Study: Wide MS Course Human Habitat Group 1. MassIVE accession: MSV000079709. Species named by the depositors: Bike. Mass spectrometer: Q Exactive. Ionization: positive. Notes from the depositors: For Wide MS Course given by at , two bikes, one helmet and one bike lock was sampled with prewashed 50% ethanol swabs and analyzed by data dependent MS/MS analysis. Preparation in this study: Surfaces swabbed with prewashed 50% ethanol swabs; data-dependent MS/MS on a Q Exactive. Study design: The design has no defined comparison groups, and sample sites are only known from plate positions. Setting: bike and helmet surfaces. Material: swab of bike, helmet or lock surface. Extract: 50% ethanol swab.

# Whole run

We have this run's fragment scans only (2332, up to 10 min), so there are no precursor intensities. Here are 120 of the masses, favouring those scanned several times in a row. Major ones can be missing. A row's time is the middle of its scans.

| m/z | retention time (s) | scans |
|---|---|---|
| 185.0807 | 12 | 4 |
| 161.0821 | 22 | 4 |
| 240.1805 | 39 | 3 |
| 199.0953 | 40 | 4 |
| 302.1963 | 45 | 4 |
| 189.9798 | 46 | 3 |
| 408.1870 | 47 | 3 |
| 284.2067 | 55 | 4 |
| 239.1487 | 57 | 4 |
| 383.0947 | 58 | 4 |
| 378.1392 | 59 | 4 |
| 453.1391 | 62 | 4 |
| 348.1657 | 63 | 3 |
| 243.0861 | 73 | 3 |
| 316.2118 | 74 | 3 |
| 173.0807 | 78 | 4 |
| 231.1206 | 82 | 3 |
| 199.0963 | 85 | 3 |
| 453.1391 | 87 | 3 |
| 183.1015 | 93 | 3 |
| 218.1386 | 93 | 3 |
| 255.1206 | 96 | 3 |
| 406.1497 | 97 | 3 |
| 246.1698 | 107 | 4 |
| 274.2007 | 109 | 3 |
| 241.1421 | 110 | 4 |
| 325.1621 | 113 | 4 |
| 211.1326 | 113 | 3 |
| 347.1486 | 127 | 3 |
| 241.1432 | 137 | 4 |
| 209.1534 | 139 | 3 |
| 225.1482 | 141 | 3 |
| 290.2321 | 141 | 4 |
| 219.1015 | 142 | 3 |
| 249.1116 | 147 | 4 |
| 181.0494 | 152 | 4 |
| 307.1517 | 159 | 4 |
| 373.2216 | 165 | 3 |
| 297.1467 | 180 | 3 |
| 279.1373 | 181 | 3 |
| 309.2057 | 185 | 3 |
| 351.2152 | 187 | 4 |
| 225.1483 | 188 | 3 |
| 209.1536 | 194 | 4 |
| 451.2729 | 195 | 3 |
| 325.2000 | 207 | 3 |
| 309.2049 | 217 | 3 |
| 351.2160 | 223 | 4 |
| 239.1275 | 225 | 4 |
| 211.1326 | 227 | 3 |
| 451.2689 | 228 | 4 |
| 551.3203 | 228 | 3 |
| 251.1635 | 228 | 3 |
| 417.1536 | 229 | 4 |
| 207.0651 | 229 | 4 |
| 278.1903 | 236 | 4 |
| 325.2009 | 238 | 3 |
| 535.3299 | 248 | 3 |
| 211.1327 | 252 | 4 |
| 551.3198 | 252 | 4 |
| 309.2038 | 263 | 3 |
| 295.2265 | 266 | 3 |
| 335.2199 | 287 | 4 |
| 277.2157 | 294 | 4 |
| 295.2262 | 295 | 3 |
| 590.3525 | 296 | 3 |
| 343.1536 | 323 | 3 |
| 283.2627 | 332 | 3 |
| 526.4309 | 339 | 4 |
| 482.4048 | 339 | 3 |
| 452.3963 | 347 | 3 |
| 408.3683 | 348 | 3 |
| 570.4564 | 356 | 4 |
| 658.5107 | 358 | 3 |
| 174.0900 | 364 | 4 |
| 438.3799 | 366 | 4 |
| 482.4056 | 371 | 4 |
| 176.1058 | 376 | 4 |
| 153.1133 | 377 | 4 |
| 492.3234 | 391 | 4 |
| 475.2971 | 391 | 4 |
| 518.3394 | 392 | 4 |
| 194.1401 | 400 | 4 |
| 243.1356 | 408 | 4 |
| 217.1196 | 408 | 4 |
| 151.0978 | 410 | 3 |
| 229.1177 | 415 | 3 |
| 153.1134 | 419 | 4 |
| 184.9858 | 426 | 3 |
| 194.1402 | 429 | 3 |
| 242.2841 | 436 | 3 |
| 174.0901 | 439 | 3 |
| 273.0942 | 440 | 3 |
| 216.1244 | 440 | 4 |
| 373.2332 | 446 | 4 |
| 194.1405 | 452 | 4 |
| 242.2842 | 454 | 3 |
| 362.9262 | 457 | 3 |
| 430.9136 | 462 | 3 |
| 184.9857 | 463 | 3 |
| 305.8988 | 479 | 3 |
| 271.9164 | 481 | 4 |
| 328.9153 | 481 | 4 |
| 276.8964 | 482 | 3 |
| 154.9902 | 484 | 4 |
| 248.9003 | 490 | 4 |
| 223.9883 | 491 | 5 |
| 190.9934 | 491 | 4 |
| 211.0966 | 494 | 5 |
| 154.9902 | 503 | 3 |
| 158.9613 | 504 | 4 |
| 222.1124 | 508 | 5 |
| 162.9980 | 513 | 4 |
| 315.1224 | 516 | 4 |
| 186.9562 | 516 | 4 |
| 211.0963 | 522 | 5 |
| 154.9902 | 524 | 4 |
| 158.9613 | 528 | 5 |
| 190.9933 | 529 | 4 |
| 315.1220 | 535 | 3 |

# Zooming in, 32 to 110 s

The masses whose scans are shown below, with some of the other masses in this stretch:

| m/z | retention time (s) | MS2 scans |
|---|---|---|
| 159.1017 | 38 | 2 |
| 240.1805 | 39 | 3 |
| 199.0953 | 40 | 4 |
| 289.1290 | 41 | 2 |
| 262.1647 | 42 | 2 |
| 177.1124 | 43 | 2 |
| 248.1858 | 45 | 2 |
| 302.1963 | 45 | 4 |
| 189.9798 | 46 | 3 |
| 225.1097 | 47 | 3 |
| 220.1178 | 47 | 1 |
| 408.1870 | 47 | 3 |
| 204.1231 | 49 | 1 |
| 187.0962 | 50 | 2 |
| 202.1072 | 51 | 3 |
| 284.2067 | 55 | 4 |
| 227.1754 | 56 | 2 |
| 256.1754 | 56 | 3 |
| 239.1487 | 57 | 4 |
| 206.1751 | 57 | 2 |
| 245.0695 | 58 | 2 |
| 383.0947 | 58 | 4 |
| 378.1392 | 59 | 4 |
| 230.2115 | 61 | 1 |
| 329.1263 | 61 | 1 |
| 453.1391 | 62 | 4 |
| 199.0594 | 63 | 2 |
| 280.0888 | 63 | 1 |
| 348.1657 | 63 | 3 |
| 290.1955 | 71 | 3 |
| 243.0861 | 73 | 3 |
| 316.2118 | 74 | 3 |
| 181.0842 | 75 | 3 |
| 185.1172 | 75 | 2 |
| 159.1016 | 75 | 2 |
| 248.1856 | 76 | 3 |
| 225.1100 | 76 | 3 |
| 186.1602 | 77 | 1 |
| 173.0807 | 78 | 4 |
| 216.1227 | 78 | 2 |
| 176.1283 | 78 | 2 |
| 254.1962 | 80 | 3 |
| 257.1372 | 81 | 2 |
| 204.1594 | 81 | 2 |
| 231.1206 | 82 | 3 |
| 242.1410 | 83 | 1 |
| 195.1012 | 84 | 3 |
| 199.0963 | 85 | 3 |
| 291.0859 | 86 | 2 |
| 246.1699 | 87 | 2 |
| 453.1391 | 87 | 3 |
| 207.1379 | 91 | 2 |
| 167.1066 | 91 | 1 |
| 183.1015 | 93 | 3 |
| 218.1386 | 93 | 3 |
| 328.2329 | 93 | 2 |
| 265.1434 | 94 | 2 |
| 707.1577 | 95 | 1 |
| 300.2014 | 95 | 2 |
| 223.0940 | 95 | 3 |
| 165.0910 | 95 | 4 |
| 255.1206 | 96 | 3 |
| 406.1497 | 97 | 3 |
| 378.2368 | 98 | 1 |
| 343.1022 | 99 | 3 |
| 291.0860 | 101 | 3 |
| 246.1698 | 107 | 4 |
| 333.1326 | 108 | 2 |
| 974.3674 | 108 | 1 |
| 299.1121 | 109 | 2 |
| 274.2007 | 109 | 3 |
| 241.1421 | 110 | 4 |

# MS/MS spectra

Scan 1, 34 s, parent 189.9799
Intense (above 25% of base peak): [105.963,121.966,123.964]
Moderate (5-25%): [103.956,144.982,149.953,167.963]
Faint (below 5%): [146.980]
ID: Reads as inorganic or metal-containing ion. Estimated probability 0.80.

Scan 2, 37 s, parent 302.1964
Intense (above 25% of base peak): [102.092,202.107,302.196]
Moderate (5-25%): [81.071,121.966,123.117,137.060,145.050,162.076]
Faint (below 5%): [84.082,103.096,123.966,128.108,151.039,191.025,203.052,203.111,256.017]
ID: Ion C15H28NO5+, likely [M+H]+ of C15H27NO5; structure open. Estimated probability 0.79.
Annotated peaks:
302.196: C15H28NO5+ precursor
202.107: C9H16NO4+
162.076: C6H12NO4+
151.039: C8H7O3+
145.050: C6H9O4+
137.060: C8H9O2+
123.117: C9H15+
102.092: C5H12NO+
81.071: C6H9+
Structure candidates for C15H27NO5 [M+H]+, most likely first:
CC1(C)CC(O)CC(C)(C)N1CCOC(=O)CCC(=O)O: 0.52
not listed: 0.48

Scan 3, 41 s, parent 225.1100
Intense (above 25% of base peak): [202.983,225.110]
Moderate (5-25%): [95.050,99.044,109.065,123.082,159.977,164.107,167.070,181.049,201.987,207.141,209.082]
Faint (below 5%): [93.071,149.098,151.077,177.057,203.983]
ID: Ion formula probably C10H18NaO4+. This scan alone may not settle the call.

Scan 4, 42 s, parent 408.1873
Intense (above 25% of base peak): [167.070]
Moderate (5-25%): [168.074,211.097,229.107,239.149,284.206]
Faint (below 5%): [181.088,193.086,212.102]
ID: Tentatively COc1cc(CC(O)CO)cc(OC)c1OC1OC(CO)C(O)C(O)C1O or a related isomer (C17H26O10, [M+NH4]+). Estimated probability 0.53.
Annotated peaks:
239.149: C10H23O6+
229.107: C11H17O5+
211.097: C11H15O4+
193.086: C11H13O3+
167.070: C9H11O3+

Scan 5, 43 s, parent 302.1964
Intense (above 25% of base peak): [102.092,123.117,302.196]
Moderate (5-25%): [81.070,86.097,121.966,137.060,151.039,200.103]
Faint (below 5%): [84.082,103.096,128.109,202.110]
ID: Tentatively CC1(C)CC(OC(=O)CCC(=O)O)CC(C)(C)N1CCO (C15H27NO5, [M+H]+). Estimated probability 0.63.
Annotated peaks:
302.196: C15H28NO5+ precursor
151.039: C8H7O3+
137.060: C8H9O2+
123.117: C9H15+
102.092: C5H12NO+
86.097: C5H12N+
81.070: C6H9+
Structure candidates for C15H27NO5 [M+H]+, most likely first:
CC1(C)CC(OC(=O)CCC(=O)O)CC(C)(C)N1CCO: 0.63
CC1(C)CC(O)CC(C)(C)N1CCOC(=O)CCC(=O)O: 0.05
CCON1C(C)(C)CC(OC(=O)CCC(=O)O)CC1(C)C: 0.04
CC(O)N1C(C)(C)CC(OC(=O)CCC(=O)O)CC1(C)C: 0.03
not listed: 0.25

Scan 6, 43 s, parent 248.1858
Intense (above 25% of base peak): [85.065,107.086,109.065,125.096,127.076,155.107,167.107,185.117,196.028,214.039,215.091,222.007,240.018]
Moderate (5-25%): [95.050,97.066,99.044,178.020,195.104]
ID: Ion formula probably C12H26NO4+.

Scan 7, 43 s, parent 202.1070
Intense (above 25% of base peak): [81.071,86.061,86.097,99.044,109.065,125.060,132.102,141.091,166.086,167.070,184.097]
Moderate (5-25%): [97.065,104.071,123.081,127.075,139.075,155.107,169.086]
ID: Composition C9H16NO4+; not identified further. Estimated probability 1.00.
Annotated peaks:
184.097: C9H14NO3+ loss of H2O
167.070: C9H11O3+ loss of H2O + NH3
166.086: C9H12NO2+ loss of 2 H2O
141.091: C8H13O2+ loss of CH3NO2
139.075: C8H11O2+ loss of CH5NO2
132.102: C6H14NO2+ loss of C3H2O2
127.075: C7H11O2+ loss of C2H5NO2
125.060: C7H9O2+ loss of C2H7NO2
109.065: C7H9O+ loss of C2H7NO3
104.071: C4H10NO2+ loss of C5H6O2
99.044: C5H7O2+
97.065: C6H9O+
86.097: C5H12N+
86.061: C4H8NO+
81.071: C6H9+

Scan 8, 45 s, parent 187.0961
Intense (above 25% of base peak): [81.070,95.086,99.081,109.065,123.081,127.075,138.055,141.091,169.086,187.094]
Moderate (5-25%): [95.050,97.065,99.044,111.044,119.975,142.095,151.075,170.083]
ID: Composition C9H15O4+; not identified further. Estimated probability 1.00.
Annotated peaks:
169.086: C9H13O3+ loss of H2O
151.075: C9H11O2+ loss of 2 H2O
141.091: C8H13O2+ loss of CH2O2
127.075: C7H11O2+ loss of C2H4O2
111.044: C6H7O2+ loss of C3H8O2
109.065: C7H9O+ loss of C2H6O3
99.081: C6H11O+ loss of C3H4O3
99.044: C5H7O2+ loss of C4H8O2
97.065: C6H9O+ loss of C3H6O3
95.086: C7H11+ loss of C2H4O4
95.050: C6H7O+ loss of C3H8O3
81.070: C6H9+

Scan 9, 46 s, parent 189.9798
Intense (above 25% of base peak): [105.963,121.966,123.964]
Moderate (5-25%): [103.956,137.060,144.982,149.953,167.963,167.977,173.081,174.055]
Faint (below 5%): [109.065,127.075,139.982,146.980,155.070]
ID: Reads as inorganic or metal-containing ion. Estimated probability 0.80.

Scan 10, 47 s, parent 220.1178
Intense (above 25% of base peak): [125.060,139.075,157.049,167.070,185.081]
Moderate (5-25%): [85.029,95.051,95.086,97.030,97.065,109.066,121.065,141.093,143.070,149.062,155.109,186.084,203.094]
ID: Ion C9H18NO5+, likely [M+NH4]+ of C9H14O5; structure open. Estimated probability 0.97.
Annotated peaks:
185.081: C9H13O4+ loss of H2O + NH3
167.070: C9H11O3+ loss of 2 H2O + NH3
157.049: C7H9O4+
143.070: C7H11O3+ loss of C2H7NO2
139.075: C8H11O2+
125.060: C7H9O2+
121.065: C8H9O+
97.065: C6H9O+
95.086: C7H11+
85.029: C4H5O2+

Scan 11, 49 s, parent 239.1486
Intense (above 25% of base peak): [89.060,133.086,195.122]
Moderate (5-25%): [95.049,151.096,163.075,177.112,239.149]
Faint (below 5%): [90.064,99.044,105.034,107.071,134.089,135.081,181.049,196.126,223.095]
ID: Composition C10H23O6+; not identified further. Possibly formed in the source. Estimated probability 1.00.
Annotated peaks:
239.149: C10H23O6+ precursor
195.122: C8H19O5+ loss of C2H4O
177.112: C8H17O4+ loss of C2H6O2
151.096: C6H15O4+ loss of C4H8O2
99.044: C5H7O2+
95.049: C6H7O+
89.060: C4H9O2+

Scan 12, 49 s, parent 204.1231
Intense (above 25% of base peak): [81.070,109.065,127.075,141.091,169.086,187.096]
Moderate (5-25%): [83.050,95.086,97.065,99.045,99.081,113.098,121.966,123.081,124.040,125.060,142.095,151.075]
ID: Composition C9H18NO4+; not identified further. Estimated probability 1.00.
Annotated peaks:
187.096: C9H15O4+ loss of NH3
169.086: C9H13O3+ loss of H2O + NH3
151.075: C9H11O2+ loss of 2 H2O + NH3
141.091: C8H13O2+ loss of CH5NO2
127.075: C7H11O2+ loss of C2H7NO2
125.060: C7H9O2+
109.065: C7H9O+
99.081: C6H11O+
99.045: C5H7O2+
97.065: C6H9O+
95.086: C7H11+
81.070: C6H9+

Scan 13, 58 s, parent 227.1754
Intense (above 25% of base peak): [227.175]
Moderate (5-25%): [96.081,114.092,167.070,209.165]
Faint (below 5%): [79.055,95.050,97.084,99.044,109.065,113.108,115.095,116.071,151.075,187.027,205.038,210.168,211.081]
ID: Composition C12H23N2O2+; not identified further. Estimated probability 0.99.
Annotated peaks:
227.175: C12H23N2O2+ precursor
209.165: C12H21N2O+ loss of H2O
116.071: C5H10NO2+
114.092: C6H12NO+
113.108: C6H13N2+
109.065: C7H9O+
99.044: C5H7O2+
96.081: C6H10N+
95.050: C6H7O+
79.055: C6H7+

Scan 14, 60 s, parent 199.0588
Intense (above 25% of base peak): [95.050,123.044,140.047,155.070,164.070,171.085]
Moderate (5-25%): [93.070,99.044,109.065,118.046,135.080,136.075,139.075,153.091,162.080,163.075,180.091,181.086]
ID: Tentatively Syringic acid, COc1cc(C(=O)O)cc(OC)c1O or a related isomer (C9H10O5, [M+H]+). Estimated probability 0.52. Likely class: Benzene and substituted derivatives.
Annotated peaks:
155.070: C8H11O3+ loss of CO2
140.047: C7H8O3+•
123.044: C7H7O2+ loss of C2H4O3
109.065: C7H9O+ loss of C2H2O4
99.044: C5H7O2+
95.050: C6H7O+
93.070: C7H9+
Structure candidates for C9H10O5 [M+H]+, most likely first:
Syringic acid, COc1cc(C(=O)O)cc(OC)c1O: 0.33
3-Hydroxy-4,5-dimethoxybenzoic acid, COc1cc(C(=O)O)cc(O)c1OC: 0.16
not listed: 0.51

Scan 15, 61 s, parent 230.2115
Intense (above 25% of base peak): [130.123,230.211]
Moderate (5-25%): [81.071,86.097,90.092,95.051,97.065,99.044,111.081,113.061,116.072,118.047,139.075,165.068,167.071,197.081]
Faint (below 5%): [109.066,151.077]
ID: Ion formula probably C13H28NO2+. This scan alone may not settle the call.

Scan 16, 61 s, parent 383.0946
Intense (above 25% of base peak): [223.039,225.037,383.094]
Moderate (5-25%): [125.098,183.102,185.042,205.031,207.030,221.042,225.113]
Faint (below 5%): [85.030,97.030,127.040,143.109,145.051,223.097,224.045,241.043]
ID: Ion C15H20NaO10+, likely [M+Na]+ of C15H20O10; structure open. Estimated probability 0.93.
Annotated peaks:
383.094: C15H20NaO10+ precursor
225.113: C12H17O4+
225.037: C8H10NaO6+
223.097: C12H15O4+
221.042: C9H10NaO5+
207.030: C10H7O5+
205.031: C5H10NaO7+
185.042: C6H10NaO5+
183.102: C10H15O3+
85.030: C4H5O2+

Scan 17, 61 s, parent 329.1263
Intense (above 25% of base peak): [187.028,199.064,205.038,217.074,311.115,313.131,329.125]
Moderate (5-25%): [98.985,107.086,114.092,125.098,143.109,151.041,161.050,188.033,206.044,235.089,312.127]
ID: Losses from the precursor: H2O to 311.115. By mass alone: 114.092 C6H12NO+. No confident formula. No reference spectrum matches.

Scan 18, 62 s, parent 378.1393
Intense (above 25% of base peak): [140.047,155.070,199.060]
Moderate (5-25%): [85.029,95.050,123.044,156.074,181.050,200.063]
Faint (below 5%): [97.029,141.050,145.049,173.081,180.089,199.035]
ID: Appears at about the same time as scan 16, and the two masses fit one molecule, C15H20O10, as [M+Na]+ there and [M+NH4]+ here. Glucosyringic acid, COc1cc(C(=O)O)cc(OC)c1OC1OC(CO)C(O)C(O)C1O or a close isomer (C15H20O10, [M+NH4]+). Estimated probability 0.94.
Annotated peaks:
199.060: C9H11O5+
181.050: C9H9O4+
155.070: C8H11O3+
140.047: C7H8O3+•
123.044: C7H7O2+
95.050: C6H7O+
85.029: C4H5O2+
Structure candidates for C15H20O10 [M+NH4]+, most likely first:
Glucosyringic acid, COc1cc(C(=O)O)cc(OC)c1OC1OC(CO)C(O)C(O)C1O: 0.40
Benzoic acid + 1O, 2MeO, O-Hex, COc1cc(C(=O)OC2OC(CO)C(O)C(O)C2O)cc(OC)c1O: 0.12
not listed: 0.48

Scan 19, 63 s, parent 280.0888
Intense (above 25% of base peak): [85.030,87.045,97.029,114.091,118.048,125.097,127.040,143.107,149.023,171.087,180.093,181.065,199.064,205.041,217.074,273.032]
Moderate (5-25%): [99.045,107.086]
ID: By mass alone: 114.091 C6H12NO+, 97.029 C5H5O2+. No confident formula. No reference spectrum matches.

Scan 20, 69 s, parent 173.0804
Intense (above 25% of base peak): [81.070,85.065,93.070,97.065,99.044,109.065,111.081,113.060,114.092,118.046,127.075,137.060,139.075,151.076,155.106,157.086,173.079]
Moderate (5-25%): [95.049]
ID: Composition C8H13O4+; not identified further. Estimated probability 0.99.
Annotated peaks:
173.079: C8H13O4+ precursor
137.060: C8H9O2+ loss of 2 H2O
127.075: C7H11O2+ loss of CH2O2
113.060: C6H9O2+ loss of C2H4O2
111.081: C7H11O+ loss of CH2O3
109.065: C7H9O+ loss of CH2O2 + H2O
99.044: C5H7O2+ loss of C3H6O2
97.065: C6H9O+ loss of C2H4O3
95.049: C6H7O+ loss of C2H6O3
93.070: C7H9+ loss of CH4O4
85.065: C5H9O+ loss of C3H4O3
81.070: C6H9+ loss of C2H4O4

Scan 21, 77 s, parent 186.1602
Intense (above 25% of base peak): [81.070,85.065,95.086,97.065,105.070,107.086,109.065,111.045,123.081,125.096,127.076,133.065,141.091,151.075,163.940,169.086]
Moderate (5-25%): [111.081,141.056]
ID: By mass alone: 111.081 C7H11O+, 97.065 C6H9O+, 95.086 C7H11+, 85.065 C5H9O+, 81.070 C6H9+. No confident formula. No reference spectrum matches.

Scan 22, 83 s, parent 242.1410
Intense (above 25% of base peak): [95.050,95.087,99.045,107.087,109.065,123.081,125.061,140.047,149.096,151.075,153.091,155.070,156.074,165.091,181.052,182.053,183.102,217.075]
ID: By mass alone: 99.045 C5H7O2+, 95.050 C6H7O+. No confident formula. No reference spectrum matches.

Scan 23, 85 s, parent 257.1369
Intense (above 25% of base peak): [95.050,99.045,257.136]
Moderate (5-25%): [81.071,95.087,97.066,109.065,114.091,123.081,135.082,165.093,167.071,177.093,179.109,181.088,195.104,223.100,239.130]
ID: By mass alone: 114.091 C6H12NO+, 109.065 C7H9O+, 95.050 C6H7O+. No confident formula. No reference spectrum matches.

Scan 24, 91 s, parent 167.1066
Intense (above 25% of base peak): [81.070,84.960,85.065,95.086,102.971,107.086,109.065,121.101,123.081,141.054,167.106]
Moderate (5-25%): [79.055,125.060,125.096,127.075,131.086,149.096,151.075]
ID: Ion C10H15O2+, likely [M+H]+ of C10H14O2; structure open. Estimated probability 0.90.
Annotated peaks:
167.106: C10H15O2+ precursor
151.075: C9H11O2+ loss of CH4
131.086: C10H11+ loss of 2 H2O
127.075: C7H11O2+ loss of C3H4
125.060: C7H9O2+ loss of C3H6
109.065: C7H9O+ loss of C3H6O
107.086: C8H11+ loss of C2H4O2
95.086: C7H11+ loss of C3H4O2
85.065: C5H9O+ loss of C5H6O
81.070: C6H9+ loss of C4H6O2
79.055: C6H7+ loss of C4H8O2

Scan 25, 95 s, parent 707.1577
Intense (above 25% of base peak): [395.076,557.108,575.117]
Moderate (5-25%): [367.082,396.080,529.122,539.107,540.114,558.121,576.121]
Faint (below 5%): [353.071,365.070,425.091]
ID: Ion formula probably C35H31O16+. Estimated probability 0.51.
Annotated peaks:
575.117: C30H23O12+
557.108: C30H21O11+
395.076: C21H15O8+
367.082: C20H15O7+

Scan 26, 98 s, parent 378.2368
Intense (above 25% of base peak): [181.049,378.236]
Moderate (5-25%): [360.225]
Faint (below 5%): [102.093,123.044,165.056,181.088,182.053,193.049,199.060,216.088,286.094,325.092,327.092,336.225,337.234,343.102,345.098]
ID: Ion formula probably C18H33N3NaO4+. This ion alone may not settle the call. Estimated probability 0.74.
Annotated peaks:
378.236: C18H33N3NaO4+ precursor
360.225: C18H31N3NaO3+ loss of H2O
193.049: C10H9O4+
181.049: C9H9O4+
123.044: C7H7O2+

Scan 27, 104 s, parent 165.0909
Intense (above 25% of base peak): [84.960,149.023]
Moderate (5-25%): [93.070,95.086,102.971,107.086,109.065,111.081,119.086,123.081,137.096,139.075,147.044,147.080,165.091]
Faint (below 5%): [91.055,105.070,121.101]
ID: Composition C10H13O2+; not identified further. Much of the strong signal is not assigned to this ion.

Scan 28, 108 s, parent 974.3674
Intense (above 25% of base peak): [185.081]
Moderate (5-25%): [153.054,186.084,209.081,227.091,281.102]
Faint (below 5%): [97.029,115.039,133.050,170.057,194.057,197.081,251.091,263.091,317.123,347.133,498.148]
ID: Ion formula probably C40H64NO26+. Estimated probability 0.67.
Annotated peaks:
498.148: C36H20NO2+
347.133: C15H23O9+
281.102: C14H17O6+
263.091: C14H15O5+
227.091: C11H15O5+
209.081: C11H13O4+
185.081: C9H13O4+
153.054: C8H9O3+
115.039: C5H7O3+

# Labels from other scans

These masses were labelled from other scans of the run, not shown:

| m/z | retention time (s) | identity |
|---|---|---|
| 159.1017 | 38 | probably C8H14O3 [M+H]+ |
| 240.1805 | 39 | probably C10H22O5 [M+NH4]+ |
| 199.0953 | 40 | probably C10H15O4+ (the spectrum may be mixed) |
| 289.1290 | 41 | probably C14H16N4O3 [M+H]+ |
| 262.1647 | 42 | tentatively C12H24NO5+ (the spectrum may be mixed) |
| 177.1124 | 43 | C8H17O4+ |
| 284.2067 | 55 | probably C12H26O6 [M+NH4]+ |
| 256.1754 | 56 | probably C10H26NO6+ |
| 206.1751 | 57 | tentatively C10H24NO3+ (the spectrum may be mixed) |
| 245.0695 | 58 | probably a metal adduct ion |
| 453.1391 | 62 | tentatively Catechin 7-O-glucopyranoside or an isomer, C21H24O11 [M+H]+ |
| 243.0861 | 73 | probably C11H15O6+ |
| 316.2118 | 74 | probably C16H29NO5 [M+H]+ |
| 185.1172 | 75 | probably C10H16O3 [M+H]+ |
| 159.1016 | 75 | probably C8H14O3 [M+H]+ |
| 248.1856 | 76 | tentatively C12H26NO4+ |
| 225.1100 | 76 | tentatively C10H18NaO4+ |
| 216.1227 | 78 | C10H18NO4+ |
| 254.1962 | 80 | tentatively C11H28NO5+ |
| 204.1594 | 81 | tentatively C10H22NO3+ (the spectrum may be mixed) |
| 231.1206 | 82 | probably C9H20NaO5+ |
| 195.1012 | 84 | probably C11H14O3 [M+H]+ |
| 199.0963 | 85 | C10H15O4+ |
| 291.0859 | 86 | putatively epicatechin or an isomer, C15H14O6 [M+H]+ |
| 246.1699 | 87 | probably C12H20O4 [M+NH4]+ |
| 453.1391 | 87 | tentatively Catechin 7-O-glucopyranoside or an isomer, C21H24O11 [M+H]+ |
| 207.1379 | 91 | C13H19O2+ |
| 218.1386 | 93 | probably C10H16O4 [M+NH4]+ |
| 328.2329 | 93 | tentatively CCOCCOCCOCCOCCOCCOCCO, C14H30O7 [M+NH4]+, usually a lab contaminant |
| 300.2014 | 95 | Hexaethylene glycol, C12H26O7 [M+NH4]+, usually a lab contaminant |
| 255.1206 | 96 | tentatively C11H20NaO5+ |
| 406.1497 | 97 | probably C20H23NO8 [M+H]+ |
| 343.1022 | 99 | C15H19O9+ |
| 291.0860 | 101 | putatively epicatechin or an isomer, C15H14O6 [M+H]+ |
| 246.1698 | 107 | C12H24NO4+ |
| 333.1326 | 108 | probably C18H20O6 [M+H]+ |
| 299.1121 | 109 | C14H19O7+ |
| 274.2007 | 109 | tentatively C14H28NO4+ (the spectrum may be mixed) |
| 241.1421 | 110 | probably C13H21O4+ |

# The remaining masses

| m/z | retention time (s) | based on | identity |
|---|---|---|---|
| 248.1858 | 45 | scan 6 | tentatively C12H26NO4+ |
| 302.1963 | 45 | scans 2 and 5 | tentatively CC1(C)CC(OC(=O)CCC(=O)O)CC(C)(C)N1CCO, C15H27NO5 [M+H]+, usually a lab contaminant |
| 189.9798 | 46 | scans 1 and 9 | probably an inorganic or metal-containing ion |
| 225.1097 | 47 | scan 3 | tentatively C10H18NaO4+ |
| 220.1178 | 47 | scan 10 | probably C9H14O5 [M+NH4]+ |
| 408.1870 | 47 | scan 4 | tentatively COc1cc(CC(O)CO)cc(OC)c1OC1OC(CO)C(O)C(O)C1O or an isomer, C17H26O10 [M+NH4]+ |
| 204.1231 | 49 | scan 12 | C9H18NO4+ |
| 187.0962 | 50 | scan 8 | C9H15O4+ |
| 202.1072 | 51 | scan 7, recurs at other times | C9H16NO4+ (perhaps background, or a peak's tail) |
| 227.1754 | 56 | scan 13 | C12H23N2O2+ |
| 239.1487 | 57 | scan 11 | C10H23O6+ |
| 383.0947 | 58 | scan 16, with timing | probably [M+Na]+ of the molecule that gives 378.1392 (Glucosyringic acid or an isomer) |
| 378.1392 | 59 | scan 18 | Glucosyringic acid or an isomer, C15H20O10 [M+NH4]+ |
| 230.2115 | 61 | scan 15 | tentatively C13H28NO2+ |
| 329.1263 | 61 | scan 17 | unassigned |
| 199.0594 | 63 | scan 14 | tentatively Syringic acid or an isomer, C9H10O5 [M+H]+ |
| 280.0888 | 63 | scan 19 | unassigned |
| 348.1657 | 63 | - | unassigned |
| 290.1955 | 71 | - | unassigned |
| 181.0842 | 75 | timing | probably [M+Na]+ of the molecule that gives 159.1016 (C8H14O3) |
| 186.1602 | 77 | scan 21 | unassigned |
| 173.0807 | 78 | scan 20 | C8H13O4+ |
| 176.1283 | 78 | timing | probably [M+NH4]+ of the molecule that gives 159.1016 (C8H14O3) |
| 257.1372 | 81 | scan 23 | unassigned |
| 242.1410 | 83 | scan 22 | unassigned |
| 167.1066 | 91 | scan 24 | probably C10H14O2 [M+H]+ |
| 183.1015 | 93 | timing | probably [M+H-H2O]+ of the molecule that gives 218.1386 (C10H16O4) |
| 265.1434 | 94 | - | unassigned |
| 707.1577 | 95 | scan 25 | tentatively C35H31O16+ |
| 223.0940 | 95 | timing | probably [M+Na]+ of the molecule that gives 218.1386 (C10H16O4) |
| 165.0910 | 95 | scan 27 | probably C10H13O2+ (the spectrum may be mixed) |
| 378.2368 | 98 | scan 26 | tentatively C18H33N3NaO4+ |
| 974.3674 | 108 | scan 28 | tentatively C40H64NO26+ |

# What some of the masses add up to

- At 59 s, 2 masses probably come from one molecule, Glucosyringic acid or an isomer (C15H20O10): 378.1392 [M+NH4]+ and 383.0947 [M+Na]+.
- At 75 s, 3 masses probably come from one molecule, C8H14O3: 159.1016 [M+H]+, 181.0842 [M+Na]+ and 176.1283 [M+NH4]+.
- At 93 s, 3 masses probably come from one molecule, C10H16O4: 218.1386 [M+NH4]+, 223.0940 [M+Na]+ and 183.1015 [M+H-H2O]+.